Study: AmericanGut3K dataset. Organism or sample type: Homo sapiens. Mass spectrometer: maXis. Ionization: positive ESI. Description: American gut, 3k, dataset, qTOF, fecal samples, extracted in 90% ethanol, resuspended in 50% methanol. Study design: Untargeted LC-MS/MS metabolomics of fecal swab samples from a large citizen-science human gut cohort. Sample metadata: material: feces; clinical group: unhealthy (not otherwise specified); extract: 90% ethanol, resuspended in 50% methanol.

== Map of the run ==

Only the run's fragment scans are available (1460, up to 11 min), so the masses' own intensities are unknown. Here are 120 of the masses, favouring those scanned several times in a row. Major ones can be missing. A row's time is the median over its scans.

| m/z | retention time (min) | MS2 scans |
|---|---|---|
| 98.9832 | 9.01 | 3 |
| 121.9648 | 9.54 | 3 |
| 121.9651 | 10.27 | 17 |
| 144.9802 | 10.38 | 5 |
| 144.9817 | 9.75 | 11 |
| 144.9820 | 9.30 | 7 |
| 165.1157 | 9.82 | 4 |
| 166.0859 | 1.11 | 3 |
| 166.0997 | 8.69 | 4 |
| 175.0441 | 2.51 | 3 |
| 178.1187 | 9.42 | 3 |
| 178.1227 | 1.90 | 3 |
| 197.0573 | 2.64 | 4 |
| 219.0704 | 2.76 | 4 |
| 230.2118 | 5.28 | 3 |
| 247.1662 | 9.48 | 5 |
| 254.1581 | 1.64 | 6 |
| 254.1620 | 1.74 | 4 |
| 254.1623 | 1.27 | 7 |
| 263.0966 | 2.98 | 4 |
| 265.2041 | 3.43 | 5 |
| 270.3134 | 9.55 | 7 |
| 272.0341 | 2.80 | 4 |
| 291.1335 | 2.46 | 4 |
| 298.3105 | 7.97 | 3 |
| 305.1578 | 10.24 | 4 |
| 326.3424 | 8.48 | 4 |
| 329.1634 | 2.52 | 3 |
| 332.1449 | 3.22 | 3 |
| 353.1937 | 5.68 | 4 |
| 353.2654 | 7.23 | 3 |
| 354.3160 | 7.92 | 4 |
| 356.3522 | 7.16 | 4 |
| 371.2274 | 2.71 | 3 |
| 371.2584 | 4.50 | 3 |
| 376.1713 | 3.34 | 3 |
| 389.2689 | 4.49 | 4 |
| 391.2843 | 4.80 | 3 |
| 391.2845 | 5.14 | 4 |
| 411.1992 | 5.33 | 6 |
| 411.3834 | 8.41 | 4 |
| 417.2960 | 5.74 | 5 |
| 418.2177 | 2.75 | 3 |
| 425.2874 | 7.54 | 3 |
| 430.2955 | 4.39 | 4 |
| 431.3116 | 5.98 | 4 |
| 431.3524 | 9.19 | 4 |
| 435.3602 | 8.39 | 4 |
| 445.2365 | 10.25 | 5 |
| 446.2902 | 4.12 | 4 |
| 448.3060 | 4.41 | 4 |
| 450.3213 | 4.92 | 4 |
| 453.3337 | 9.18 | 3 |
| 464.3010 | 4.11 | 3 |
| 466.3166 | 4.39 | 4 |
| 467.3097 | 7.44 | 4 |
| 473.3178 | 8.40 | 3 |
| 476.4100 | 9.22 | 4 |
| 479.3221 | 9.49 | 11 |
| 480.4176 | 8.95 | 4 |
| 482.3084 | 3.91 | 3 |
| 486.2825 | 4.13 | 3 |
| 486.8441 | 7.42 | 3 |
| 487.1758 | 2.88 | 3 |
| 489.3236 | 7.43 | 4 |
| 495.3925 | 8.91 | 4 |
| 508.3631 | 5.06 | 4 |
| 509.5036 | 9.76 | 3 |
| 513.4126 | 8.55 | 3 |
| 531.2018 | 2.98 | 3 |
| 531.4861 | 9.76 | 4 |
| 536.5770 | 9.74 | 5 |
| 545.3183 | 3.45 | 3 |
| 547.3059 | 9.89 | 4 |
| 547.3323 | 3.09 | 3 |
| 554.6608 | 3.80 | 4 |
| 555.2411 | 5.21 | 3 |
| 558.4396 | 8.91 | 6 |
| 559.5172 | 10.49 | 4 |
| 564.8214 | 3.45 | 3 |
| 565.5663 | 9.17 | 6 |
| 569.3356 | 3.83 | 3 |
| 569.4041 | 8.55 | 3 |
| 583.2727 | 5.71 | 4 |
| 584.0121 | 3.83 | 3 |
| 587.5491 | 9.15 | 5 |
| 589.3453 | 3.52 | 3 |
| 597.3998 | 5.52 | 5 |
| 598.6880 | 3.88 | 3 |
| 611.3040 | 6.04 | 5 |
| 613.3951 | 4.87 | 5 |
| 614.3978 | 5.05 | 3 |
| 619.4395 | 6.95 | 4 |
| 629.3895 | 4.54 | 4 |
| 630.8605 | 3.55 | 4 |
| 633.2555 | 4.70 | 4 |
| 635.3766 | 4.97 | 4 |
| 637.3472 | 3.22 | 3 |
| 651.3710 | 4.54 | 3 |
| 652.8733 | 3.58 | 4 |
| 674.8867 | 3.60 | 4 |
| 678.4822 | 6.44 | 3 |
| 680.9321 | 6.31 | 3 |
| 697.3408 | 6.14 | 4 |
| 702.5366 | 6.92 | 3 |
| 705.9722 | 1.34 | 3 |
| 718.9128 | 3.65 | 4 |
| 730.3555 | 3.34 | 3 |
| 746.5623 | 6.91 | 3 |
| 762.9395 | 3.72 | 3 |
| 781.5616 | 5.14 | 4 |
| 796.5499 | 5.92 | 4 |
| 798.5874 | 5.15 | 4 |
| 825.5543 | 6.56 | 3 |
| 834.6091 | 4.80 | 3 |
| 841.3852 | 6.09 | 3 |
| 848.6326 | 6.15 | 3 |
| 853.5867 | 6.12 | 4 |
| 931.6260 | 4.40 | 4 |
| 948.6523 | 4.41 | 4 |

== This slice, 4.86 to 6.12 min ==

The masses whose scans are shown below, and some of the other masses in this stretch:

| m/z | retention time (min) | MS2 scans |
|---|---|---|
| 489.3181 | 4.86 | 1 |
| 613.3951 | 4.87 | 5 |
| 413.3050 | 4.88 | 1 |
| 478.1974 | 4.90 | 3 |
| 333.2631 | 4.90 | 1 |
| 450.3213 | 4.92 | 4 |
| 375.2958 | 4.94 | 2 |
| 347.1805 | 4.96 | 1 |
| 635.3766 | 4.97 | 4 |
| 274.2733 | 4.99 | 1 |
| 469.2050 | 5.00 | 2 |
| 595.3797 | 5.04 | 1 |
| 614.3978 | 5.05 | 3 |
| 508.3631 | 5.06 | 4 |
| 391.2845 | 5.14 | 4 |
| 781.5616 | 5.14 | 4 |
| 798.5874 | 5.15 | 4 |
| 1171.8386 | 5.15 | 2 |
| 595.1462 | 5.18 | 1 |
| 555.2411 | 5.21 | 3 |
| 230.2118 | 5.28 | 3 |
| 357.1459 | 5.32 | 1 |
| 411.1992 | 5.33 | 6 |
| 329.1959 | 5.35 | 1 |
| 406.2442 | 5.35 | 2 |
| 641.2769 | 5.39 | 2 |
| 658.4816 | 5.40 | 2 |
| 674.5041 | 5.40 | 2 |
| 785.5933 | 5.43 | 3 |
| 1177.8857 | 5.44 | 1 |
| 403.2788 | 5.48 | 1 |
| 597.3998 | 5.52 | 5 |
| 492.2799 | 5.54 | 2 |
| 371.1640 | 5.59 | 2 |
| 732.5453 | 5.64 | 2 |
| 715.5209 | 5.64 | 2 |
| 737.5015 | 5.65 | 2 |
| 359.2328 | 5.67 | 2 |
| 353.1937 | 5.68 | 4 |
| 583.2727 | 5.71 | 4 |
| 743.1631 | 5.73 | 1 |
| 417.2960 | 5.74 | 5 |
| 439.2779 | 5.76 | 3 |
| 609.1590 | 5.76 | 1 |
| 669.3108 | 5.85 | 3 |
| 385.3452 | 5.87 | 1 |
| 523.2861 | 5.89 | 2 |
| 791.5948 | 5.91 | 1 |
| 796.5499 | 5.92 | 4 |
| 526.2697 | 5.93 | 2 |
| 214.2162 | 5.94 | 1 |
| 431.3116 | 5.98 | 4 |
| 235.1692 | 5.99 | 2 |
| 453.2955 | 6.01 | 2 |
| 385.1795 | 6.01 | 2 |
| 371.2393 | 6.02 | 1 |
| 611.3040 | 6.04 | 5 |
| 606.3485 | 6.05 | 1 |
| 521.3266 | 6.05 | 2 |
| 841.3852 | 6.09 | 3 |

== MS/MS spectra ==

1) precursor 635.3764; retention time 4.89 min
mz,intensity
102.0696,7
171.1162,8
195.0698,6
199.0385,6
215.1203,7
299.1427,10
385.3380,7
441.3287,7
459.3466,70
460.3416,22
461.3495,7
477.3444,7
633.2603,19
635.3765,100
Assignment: Tentative composition C33H56NaO10+. This scan alone may not settle the call. Confidence 0.74.

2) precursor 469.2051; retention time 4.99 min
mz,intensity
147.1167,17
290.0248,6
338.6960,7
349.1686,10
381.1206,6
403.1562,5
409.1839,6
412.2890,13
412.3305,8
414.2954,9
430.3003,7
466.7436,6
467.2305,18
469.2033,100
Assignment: Tentative composition C21H34NaO10+. This scan alone may not settle the call.

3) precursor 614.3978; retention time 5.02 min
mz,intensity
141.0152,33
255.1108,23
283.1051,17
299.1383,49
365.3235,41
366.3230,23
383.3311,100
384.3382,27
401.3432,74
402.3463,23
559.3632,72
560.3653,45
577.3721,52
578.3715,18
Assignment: Tentative composition C33H57O10+. The selected precursor is its M+1 isotope peak.

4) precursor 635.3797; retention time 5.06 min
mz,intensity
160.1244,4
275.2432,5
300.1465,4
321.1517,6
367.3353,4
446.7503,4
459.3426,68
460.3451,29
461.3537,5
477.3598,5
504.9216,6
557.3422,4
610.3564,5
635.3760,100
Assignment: Tentative composition C33H56NaO10+. This scan alone may not settle the call. Confidence 0.76.

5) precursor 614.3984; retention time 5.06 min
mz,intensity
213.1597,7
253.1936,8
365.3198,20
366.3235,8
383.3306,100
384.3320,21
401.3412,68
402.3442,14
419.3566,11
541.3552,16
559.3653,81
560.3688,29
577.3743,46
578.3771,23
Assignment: Tentative composition C33H57O10+. The selected precursor is its M+1 isotope peak. Confidence 0.58.

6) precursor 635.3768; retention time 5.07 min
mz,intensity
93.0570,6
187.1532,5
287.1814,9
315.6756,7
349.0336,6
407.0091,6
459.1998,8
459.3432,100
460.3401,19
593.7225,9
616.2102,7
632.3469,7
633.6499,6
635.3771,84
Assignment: Tentative composition C33H56NaO10+. This scan alone may not settle the call. Confidence 0.80.

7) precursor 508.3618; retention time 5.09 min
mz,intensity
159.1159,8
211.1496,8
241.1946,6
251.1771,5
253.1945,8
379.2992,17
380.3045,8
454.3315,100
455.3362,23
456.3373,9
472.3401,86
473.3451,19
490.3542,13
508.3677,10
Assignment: Likely formula C29H49NO6 ([M+H]+, ion C29H50NO6+). Confidence 0.97. Class: Steroids and steroid derivatives.

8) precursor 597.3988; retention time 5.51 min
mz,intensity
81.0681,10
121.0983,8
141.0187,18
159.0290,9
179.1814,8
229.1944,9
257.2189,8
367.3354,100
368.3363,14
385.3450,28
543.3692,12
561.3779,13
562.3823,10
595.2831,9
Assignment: The ion is C33H57O9+. Confidence 0.92.

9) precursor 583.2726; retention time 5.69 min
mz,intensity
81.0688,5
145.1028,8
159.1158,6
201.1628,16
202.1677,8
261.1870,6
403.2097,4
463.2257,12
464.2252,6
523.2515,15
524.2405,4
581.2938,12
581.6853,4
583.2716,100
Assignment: Tentative composition C27H44NaO12+.

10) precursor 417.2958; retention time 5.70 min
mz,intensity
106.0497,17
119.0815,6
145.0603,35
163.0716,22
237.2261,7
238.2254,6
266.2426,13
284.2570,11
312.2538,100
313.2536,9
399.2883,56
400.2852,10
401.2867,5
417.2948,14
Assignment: Likely formula C21H40N2O6 ([M+H]+, ion C21H41N2O6+). This scan alone may not settle the call. Confidence 0.85.
Possible structures for C21H40N2O6 [M+H]+ (probability): 0.13 CCCCCCCCCCCCCC(O)CC(=O)NCC(=O)NC(CO)C(=O)O (in silico); 0.03 CC(C)CCCCCCCCCCC(O)CC(=O)NCC(=O)NC(CO)C(=O)O (in silico); 0.84 other

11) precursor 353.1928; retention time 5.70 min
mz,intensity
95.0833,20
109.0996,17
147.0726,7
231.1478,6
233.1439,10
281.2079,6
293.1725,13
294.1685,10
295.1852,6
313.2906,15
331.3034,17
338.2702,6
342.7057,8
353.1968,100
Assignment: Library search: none. No formula scored well. Precursor loses C2H4O2 to 293.1725.

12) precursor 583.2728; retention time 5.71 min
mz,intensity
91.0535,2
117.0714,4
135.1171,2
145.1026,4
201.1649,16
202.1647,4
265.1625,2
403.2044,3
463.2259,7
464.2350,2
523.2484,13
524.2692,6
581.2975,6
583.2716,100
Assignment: Tentative composition C27H44NaO12+. This scan alone may not settle the call.

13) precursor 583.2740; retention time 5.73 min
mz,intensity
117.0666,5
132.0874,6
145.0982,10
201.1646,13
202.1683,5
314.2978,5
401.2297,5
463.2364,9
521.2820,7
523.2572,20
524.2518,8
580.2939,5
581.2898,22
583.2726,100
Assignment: Tentative composition C27H44NaO12+. This scan alone may not settle the call.

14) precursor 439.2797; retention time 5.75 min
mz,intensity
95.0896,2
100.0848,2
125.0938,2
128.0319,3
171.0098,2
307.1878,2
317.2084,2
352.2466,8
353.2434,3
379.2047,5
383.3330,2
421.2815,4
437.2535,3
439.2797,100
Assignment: Comes out with scan 10, and the two masses fit one molecule, C21H40N2O6, as [M+H]+ there and [M+Na]+ here. That would make the ion C21H40N2NaO6+.

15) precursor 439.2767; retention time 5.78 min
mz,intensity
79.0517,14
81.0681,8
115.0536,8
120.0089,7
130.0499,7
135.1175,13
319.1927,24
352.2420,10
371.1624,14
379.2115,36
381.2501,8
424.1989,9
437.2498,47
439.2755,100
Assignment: Comes out with scan 10, and together they fit one molecule, C21H40N2O6, as [M+H]+ there and [M+Na]+ here. The ion is then C21H40N2NaO6+.

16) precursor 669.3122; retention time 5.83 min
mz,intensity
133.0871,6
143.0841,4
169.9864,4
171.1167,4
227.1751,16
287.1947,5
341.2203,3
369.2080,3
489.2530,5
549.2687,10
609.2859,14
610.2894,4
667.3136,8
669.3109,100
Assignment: Tentative composition C31H50NaO14+. This scan alone may not settle the call.

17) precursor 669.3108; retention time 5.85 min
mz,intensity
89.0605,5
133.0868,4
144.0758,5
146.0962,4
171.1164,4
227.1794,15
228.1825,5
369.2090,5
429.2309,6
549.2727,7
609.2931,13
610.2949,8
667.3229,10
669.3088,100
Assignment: Tentative composition C31H50NaO14+. This scan alone may not settle the call. Confidence 0.81.

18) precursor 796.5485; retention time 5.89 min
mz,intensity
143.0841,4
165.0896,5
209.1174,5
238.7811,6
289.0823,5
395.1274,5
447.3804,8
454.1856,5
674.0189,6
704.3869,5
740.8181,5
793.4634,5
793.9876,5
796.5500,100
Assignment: Tentative composition C42H80NNaO9P+. Another ion of the same compound would help confirm this.

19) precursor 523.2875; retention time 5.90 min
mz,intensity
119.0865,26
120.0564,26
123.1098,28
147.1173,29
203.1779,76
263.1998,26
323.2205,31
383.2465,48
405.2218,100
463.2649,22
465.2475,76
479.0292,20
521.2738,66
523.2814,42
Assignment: Tentative composition C26H44NaO9+.

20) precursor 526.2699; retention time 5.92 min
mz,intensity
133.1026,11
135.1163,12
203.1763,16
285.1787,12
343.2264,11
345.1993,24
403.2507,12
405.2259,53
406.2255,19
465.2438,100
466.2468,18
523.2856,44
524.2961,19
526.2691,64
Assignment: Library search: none. No formula scored well. Fragments with one fitting formula: 135.1163 C10H15+.

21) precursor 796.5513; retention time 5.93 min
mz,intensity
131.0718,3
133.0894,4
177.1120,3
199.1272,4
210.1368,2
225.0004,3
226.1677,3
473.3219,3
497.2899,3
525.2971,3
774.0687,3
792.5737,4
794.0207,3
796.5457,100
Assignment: Tentative composition C42H80NNaO9P+. Another ion of the same compound would help confirm this.

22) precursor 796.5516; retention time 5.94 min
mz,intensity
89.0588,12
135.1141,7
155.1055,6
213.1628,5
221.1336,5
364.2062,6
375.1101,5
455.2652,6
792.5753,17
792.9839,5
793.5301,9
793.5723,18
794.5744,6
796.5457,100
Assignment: Tentative composition C42H80NNaO9P+. Another ion of the same compound would help confirm this.

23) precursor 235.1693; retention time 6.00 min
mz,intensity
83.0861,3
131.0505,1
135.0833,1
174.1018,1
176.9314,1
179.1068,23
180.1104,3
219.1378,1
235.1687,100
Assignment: [M+H]+ of C15H22O2, probably 3,5-Ditert-butyl-4-hydroxybenzaldehyde, CC(C)(C)c1cc(C=O)cc(C(C)(C)C)c1O. Confidence 0.89.
Possible structures for C15H22O2 [M+H]+ (probability): 0.89 3,5-Ditert-butyl-4-hydroxybenzaldehyde, CC(C)(C)c1cc(C=O)cc(C(C)(C)C)c1O; 0.05 3,5-Di-tert-butylsalicylaldehyde, CC(C)(C)c1cc(C=O)c(O)c(C(C)(C)C)c1; 0.06 other

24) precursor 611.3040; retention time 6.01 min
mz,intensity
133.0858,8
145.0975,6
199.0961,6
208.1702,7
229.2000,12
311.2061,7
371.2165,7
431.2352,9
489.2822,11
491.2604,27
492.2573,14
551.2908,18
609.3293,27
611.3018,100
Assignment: Tentative composition C29H48NaO12+. This scan alone may not settle the call.

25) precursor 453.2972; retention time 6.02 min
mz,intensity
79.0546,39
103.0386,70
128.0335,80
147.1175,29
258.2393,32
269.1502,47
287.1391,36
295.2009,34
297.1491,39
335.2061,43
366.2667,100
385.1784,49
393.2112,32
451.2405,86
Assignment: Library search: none. No formula scored well. Fragments with one fitting formula: 147.1175 C11H15+, 128.0335 C5H6NO3+, 103.0386 C4H7O3+, 79.0546 C6H7+.

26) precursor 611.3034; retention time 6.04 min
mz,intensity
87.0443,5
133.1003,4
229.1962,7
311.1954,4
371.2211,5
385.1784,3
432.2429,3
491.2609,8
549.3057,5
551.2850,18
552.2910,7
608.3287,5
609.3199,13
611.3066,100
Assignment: Tentative composition C29H48NaO12+. Confidence 0.60.

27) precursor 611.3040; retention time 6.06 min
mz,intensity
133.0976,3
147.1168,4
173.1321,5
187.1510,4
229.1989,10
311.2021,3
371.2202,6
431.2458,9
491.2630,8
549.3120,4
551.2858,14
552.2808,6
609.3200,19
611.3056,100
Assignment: Tentative composition C29H48NaO12+.

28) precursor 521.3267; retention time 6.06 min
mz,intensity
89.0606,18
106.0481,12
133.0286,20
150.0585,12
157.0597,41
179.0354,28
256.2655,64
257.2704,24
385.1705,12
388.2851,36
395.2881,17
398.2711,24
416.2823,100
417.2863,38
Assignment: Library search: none. No formula scored well. Fragments with one fitting formula: 157.0597 C6H9N2O3+.

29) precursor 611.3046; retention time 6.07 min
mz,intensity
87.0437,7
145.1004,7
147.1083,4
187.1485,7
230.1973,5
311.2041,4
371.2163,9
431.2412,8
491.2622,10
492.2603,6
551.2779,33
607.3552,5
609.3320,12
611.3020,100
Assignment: Tentative composition C29H48NaO12+. Confidence 0.57.

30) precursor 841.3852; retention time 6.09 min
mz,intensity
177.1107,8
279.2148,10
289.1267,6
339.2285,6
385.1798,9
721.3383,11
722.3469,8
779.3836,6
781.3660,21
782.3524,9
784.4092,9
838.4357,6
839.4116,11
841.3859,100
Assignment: Tentative composition C41H54N8NaO10+. This scan alone may not settle the call. Confidence 0.77.

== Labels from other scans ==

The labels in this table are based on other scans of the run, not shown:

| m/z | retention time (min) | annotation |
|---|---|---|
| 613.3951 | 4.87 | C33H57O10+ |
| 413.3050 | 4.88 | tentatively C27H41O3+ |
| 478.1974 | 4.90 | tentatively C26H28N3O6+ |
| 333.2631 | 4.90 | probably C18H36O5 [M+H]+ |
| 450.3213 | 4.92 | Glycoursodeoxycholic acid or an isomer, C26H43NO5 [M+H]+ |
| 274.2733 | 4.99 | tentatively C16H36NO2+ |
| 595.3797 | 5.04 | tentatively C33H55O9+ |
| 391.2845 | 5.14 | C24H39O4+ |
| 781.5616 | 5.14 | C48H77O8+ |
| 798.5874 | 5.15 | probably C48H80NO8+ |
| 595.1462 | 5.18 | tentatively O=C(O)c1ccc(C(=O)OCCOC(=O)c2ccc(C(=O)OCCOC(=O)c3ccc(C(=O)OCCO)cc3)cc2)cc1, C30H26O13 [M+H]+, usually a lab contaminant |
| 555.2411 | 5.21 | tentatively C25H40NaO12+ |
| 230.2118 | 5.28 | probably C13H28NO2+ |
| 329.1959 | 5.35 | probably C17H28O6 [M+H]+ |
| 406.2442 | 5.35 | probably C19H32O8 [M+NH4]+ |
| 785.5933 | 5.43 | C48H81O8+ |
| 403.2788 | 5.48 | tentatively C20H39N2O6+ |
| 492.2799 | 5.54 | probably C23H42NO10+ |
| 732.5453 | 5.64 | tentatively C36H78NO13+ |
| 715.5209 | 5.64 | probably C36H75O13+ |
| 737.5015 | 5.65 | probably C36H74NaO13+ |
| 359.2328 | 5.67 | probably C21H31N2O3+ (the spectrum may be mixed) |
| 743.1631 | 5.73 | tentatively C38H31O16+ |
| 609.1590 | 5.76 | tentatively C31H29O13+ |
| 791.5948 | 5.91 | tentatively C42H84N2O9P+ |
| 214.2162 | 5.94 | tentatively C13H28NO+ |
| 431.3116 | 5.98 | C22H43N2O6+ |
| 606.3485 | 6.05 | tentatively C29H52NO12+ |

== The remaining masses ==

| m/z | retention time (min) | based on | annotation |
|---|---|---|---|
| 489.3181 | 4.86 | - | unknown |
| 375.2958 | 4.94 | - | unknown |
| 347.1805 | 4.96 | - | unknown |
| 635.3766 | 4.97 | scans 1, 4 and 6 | tentatively C33H56NaO10+ |
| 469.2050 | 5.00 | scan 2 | tentatively C21H34NaO10+ |
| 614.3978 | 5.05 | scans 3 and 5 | perhaps an isotope peak of C33H57O10+ |
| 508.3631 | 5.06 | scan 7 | probably C29H49NO6 [M+H]+ |
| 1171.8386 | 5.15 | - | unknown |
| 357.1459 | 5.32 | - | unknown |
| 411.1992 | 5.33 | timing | probably [M+Na]+ of the molecule that gives 406.2442 (C19H32O8) |
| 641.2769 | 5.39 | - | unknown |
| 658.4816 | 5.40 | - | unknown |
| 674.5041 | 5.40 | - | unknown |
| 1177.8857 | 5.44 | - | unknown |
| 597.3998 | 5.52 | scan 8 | C33H57O9+ |
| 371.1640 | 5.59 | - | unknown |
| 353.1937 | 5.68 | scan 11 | unknown |
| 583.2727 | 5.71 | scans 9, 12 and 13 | tentatively C27H44NaO12+ |
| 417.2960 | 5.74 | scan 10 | probably C21H40N2O6 [M+H]+ |
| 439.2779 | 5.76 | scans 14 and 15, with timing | probably [M+Na]+ of the molecule that gives 417.2960 (C21H40N2O6) |
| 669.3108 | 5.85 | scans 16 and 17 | tentatively C31H50NaO14+ |
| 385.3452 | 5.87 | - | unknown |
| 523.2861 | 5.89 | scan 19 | tentatively C26H44NaO9+ |
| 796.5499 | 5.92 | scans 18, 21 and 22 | tentatively C42H80NNaO9P+ |
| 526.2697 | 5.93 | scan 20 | unknown |
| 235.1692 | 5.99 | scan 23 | likely 3,5-Ditert-butyl-4-hydroxybenzaldehyde, C15H22O2 [M+H]+, usually a lab contaminant |
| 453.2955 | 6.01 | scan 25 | unknown |
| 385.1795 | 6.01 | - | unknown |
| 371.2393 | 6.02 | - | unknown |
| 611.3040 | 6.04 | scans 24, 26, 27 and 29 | tentatively C29H48NaO12+ |
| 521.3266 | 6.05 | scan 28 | unknown |
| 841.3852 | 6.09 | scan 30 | tentatively C41H54N8NaO10+ |

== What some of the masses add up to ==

- At 5.35 min, 2 masses probably come from one molecule, C19H32O8: 406.2442 [M+NH4]+ and 411.1992 [M+Na]+.
- At 5.74 min, 2 masses probably come from one molecule, C21H40N2O6: 417.2960 [M+H]+ and 439.2779 [M+Na]+.